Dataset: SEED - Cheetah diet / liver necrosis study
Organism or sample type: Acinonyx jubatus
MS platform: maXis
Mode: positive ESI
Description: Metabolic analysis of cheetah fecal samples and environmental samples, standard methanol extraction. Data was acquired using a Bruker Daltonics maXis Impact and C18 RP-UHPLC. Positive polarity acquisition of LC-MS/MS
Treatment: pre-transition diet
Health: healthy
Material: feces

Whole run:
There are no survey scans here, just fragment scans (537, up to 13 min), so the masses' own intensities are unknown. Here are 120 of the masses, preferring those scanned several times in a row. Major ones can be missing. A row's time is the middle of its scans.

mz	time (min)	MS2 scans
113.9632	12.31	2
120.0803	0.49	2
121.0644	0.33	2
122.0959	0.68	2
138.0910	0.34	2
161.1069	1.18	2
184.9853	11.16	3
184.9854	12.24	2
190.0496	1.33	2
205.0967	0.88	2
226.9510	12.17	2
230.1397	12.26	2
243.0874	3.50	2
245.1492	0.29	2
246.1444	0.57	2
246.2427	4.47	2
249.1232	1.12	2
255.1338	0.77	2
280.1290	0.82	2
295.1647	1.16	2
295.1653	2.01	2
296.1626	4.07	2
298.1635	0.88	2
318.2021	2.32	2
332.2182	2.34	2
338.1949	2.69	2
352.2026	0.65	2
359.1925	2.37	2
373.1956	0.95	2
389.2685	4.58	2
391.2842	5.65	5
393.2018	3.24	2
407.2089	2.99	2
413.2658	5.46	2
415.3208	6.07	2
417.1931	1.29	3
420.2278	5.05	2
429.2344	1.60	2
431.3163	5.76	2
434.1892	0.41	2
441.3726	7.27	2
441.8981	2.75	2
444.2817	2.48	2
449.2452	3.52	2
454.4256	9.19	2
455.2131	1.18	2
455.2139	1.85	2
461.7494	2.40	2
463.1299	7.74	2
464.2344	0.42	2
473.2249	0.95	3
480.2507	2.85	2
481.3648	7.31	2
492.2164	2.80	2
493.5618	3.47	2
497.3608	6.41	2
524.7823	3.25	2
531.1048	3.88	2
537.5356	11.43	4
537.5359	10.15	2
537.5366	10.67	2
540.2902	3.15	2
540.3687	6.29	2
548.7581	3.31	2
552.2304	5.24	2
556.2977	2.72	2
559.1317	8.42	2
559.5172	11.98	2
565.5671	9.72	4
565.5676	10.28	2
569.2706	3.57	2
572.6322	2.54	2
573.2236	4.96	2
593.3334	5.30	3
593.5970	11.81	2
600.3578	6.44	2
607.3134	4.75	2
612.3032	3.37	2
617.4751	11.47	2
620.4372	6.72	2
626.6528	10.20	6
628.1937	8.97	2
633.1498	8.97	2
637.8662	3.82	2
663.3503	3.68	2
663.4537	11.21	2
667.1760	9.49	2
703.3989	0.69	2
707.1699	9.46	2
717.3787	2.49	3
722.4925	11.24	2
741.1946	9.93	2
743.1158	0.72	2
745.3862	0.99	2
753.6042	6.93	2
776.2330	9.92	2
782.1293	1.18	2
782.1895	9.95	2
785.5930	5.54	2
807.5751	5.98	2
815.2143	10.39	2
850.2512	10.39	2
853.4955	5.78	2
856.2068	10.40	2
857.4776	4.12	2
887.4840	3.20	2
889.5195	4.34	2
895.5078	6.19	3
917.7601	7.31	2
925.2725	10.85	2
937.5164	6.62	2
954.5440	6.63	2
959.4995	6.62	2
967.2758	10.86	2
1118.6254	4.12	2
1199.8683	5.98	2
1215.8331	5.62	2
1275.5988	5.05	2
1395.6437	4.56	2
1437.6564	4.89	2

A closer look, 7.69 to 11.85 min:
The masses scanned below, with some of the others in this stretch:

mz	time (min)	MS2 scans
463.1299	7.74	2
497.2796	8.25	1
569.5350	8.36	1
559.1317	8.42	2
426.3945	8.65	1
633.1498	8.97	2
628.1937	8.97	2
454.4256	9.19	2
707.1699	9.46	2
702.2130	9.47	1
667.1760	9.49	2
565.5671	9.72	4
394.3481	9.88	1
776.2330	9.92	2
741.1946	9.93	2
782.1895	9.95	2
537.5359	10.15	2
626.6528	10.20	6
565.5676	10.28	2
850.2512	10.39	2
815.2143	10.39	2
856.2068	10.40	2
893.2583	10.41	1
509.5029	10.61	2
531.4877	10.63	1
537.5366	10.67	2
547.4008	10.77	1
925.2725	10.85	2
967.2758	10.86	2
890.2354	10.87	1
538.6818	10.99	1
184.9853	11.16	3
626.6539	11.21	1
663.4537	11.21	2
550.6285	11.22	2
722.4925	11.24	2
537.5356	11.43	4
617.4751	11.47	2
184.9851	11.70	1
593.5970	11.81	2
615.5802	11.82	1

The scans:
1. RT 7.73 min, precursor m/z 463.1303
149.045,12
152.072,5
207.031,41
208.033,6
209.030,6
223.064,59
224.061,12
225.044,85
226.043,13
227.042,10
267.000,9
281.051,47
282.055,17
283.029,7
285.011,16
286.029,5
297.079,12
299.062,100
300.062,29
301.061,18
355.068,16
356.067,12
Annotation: No formula scored well. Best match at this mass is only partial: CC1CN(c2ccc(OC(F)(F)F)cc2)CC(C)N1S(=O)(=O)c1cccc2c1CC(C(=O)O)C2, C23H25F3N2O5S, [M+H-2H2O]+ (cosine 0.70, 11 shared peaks).

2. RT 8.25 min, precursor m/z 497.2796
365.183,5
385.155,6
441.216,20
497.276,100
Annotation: Ion C28H43NaO4P+, likely [M+Na]+ of C28H43O4P; structure open. (p = 0.84). Likely class: Organic phosphoric acids and derivatives. This ion alone may not settle the call.
Peaks:
  497.276 C28H43NaO4P+ precursor
  441.216 C24H35NaO4P+
  365.183 C18H31NaO4P+

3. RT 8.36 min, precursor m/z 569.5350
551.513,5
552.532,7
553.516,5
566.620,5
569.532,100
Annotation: Reads as inorganic or metal-containing ion. (p = 0.65)

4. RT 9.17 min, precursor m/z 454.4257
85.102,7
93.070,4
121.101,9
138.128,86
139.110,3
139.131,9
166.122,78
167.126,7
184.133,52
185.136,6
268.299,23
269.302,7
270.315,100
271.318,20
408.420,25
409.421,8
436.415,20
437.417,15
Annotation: [M+H]+ of C28H55NO3; a weak lead is 10-(octadecylamino)-10-oxodecanoic acid, CCCCCCCCCCCCCCCCCCNC(=O)CCCCCCCCC(=O)O or something close to it. (p = 0.69). Likely class: Fatty Acyls.
Peaks:
  436.415 C28H54NO2+
  408.420 C27H54NO+
  270.315 C18H40N+
  268.299 C18H38N+
  184.133 C10H18NO2+
  166.122 C10H16NO+
  138.128 C9H16N+
  121.101 C9H13+
  93.070 C7H9+
  85.102 C6H13+

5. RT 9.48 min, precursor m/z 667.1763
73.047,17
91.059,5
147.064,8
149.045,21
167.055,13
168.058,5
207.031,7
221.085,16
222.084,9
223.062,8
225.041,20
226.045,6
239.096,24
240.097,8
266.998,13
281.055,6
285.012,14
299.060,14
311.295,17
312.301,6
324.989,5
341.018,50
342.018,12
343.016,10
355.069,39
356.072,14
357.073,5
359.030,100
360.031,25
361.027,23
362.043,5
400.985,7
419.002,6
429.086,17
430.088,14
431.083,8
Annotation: Reads as siloxane background ion. (p = 0.95)

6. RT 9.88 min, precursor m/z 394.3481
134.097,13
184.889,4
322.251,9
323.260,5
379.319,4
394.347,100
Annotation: [M+H]+ of C28H43N; best candidate, uncertain: DODPA, CC(C)(C)CC(C)(C)c1ccc(Nc2ccc(C(C)(C)CC(C)(C)C)cc2)cc1. (p = 0.55).
Peaks:
  394.347 C28H44N+ precursor
  323.260 C23H33N+•
  322.251 C23H32N+
  134.097 C9H12N+
Structure candidates for C28H43N [M+H]+, most likely first:
  0.55 DODPA, CC(C)(C)CC(C)(C)c1ccc(Nc2ccc(C(C)(C)CC(C)(C)C)cc2)cc1
  0.10 CCCCCC(C)(C)c1ccc(Nc2ccc(C(C)(C)CCCCC)cc2)cc1
  0.35 none of these

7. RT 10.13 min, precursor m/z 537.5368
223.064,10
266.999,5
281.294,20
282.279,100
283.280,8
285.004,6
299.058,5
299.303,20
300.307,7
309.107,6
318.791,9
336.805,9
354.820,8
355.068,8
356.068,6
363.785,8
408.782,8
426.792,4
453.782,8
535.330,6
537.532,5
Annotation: Ion formula probably C34H69N2O2+. (p = 0.62).
Peaks:
  537.532 C34H69N2O2+ precursor
  282.279 C18H36NO+
  281.294 C18H37N2+
Structure candidates for C34H68N2O2 [M+H]+, most likely first:
  0.28 N-[2-(hexadecanoylamino)ethyl]hexadecanamide, CCCCCCCCCCCCCCCC(=O)NCCNC(=O)CCCCCCCCCCCCCCC
  0.03 2-hexyl-N-[2-(2-hexyldecanoylamino)ethyl]decanamide, CCCCCCCCC(CCCCCC)C(=O)NCCNC(=O)C(CCCCCC)CCCCCCCC
  0.69 none of these

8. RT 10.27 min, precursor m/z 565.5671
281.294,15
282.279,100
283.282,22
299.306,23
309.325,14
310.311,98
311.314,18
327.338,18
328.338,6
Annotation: [M+H]+ of C36H72N2O2; a weak lead is N-[2-(hexadecanoylamino)ethyl]octadecanamide, CCCCCCCCCCCCCCCCCC(=O)NCCNC(=O)CCCCCCCCCCCCCCC or something close to it. (p = 0.52). Likely class: Fatty Acyls.
Peaks:
  327.338 C20H43N2O+
  310.311 C20H40NO+
  309.325 C20H41N2+
  299.306 C18H39N2O+
  282.279 C18H36NO+
  281.294 C18H37N2+
Structure candidates for C36H72N2O2 [M+H]+, most likely first:
  0.43 N-[2-(hexadecanoylamino)ethyl]octadecanamide, CCCCCCCCCCCCCCCCCC(=O)NCCNC(=O)CCCCCCCCCCCCCCC
  0.57 none of these

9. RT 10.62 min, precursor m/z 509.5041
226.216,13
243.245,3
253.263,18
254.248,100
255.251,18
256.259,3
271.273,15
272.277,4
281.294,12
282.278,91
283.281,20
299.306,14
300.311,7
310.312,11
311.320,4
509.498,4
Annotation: [M+H]+ of C32H64N2O2; a weak lead is N-[2-(tetradecanoylamino)ethyl]hexadecanamide, CCCCCCCCCCCCCCCC(=O)NCCNC(=O)CCCCCCCCCCCCC or something close to it. (p = 0.50). Likely class: Fatty Acyls.
Peaks:
  509.498 C32H65N2O2+ precursor
  299.306 C18H39N2O+
  282.278 C18H36NO+
  281.294 C18H37N2+
  271.273 C16H35N2O+
  254.248 C16H32NO+
  253.263 C16H33N2+
  226.216 C14H28NO+

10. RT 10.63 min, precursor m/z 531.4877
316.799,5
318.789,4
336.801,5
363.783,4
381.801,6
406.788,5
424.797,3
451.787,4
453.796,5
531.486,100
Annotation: Composition C32H64N2NaO2+; not identified further. This ion alone may not settle the call.

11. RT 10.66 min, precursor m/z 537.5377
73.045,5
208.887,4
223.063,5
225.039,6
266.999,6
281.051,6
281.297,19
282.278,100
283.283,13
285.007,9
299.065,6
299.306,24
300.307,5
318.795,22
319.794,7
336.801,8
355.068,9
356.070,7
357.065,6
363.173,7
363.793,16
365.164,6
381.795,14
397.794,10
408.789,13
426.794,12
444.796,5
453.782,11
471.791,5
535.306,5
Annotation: [M+H]+ of C34H68N2O2; a weak lead is N-[2-(hexadecanoylamino)ethyl]hexadecanamide, CCCCCCCCCCCCCCCC(=O)NCCNC(=O)CCCCCCCCCCCCCCC or something close to it. (p = 0.59). Likely class: Fatty Acyls. A better scan would help confirm this.
Peaks:
  299.306 C18H39N2O+
  282.278 C18H36NO+

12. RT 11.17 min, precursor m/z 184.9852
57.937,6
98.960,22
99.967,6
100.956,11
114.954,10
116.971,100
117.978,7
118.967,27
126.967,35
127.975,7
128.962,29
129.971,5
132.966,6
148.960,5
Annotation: Reads as inorganic or metal-containing ion. (p = 0.80)

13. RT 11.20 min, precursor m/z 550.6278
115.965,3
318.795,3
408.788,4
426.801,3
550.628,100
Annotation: Reads as inorganic or metal-containing ion. (p = 0.80)

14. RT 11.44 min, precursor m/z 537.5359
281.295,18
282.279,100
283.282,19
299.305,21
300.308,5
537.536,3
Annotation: [M+H]+ of C34H68N2O2; a weak lead is N-[2-(hexadecanoylamino)ethyl]hexadecanamide, CCCCCCCCCCCCCCCC(=O)NCCNC(=O)CCCCCCCCCCCCCCC or something close to it. (p = 0.68). Likely class: Fatty Acyls.
Peaks:
  537.536 C34H69N2O2+ precursor
  299.305 C18H39N2O+
  282.279 C18H36NO+
  281.295 C18H37N2+

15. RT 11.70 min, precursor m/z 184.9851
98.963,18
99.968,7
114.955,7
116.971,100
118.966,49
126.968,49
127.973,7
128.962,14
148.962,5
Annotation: Reads as inorganic or metal-containing ion. (p = 0.80)

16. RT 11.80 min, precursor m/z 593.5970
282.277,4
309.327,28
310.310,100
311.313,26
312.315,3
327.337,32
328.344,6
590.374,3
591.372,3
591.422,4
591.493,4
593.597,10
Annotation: Likely CCCCCCCCCCCCCCCCCC(=O)NCCNC(=O)CCCCCCCCCCCCCCCCC or a close isomer (C38H76N2O2, [M+H]+). (p = 0.75). Likely class: Fatty Acyls.
Peaks:
  593.597 C38H77N2O2+ precursor
  327.337 C20H43N2O+
  310.310 C20H40NO+
  309.327 C20H41N2+
  282.277 C18H36NO+

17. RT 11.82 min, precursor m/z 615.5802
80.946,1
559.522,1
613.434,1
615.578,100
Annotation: Appears at about the same time as scan 16, and the two masses fit one molecule, C38H76N2O2, as [M+H]+ there and [M+Na]+ here. That would make the ion C38H76N2NaO2+.

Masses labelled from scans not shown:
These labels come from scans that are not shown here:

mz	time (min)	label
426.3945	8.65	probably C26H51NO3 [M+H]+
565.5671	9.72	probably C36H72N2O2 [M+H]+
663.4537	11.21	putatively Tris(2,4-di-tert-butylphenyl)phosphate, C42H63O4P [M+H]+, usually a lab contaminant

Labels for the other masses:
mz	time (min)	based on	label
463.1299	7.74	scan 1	unknown
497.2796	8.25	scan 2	probably C28H43O4P [M+Na]+
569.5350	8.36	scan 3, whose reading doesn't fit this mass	unknown
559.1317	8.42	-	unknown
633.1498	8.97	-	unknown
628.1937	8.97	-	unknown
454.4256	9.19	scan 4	tentatively 10-(octadecylamino)-10-oxodecanoic acid or an isomer, C28H55NO3 [M+H]+, usually a lab contaminant
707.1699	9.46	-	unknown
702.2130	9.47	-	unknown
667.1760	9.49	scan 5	probably a siloxane background ion
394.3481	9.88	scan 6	tentatively DODPA, C28H43N [M+H]+, usually a lab contaminant
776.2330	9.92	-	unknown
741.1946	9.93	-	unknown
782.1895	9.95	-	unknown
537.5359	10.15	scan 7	tentatively C34H69N2O2+
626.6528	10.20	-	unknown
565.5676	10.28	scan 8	tentatively N-[2-(hexadecanoylamino)ethyl]octadecanamide or an isomer, C36H72N2O2 [M+H]+, usually a lab contaminant
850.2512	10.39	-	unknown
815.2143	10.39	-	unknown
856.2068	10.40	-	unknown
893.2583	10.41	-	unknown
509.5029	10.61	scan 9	tentatively N-[2-(tetradecanoylamino)ethyl]hexadecanamide or an isomer, C32H64N2O2 [M+H]+, usually a lab contaminant
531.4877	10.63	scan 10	probably C32H64N2NaO2+
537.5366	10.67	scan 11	tentatively N-[2-(hexadecanoylamino)ethyl]hexadecanamide or an isomer, C34H68N2O2 [M+H]+, usually a lab contaminant
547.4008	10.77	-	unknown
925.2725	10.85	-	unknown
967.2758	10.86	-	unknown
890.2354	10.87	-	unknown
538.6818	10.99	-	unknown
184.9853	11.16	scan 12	probably an inorganic or metal-containing ion
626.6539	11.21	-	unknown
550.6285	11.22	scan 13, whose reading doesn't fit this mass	unknown
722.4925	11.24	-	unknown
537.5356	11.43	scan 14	tentatively N-[2-(hexadecanoylamino)ethyl]hexadecanamide or an isomer, C34H68N2O2 [M+H]+, usually a lab contaminant
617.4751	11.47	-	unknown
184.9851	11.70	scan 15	probably an inorganic or metal-containing ion
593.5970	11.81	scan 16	likely CCCCCCCCCCCCCCCCCC(=O)NCCNC(=O)CCCCCCCCCCCCCCCCC or an isomer, C38H76N2O2 [M+H]+, usually a lab contaminant
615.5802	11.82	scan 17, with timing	probably [M+Na]+ of the molecule that gives 593.5970 (C38H76N2O2), usually a lab contaminant

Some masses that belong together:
- At 11.81 min, 2 masses probably come from one molecule, likely CCCCCCCCCCCCCCCCCC(=O)NCCNC(=O)CCCCCCCCCCCCCCCCC or an isomer (C38H76N2O2), usually a lab contaminant: 593.5970 [M+H]+ and 615.5802 [M+Na]+.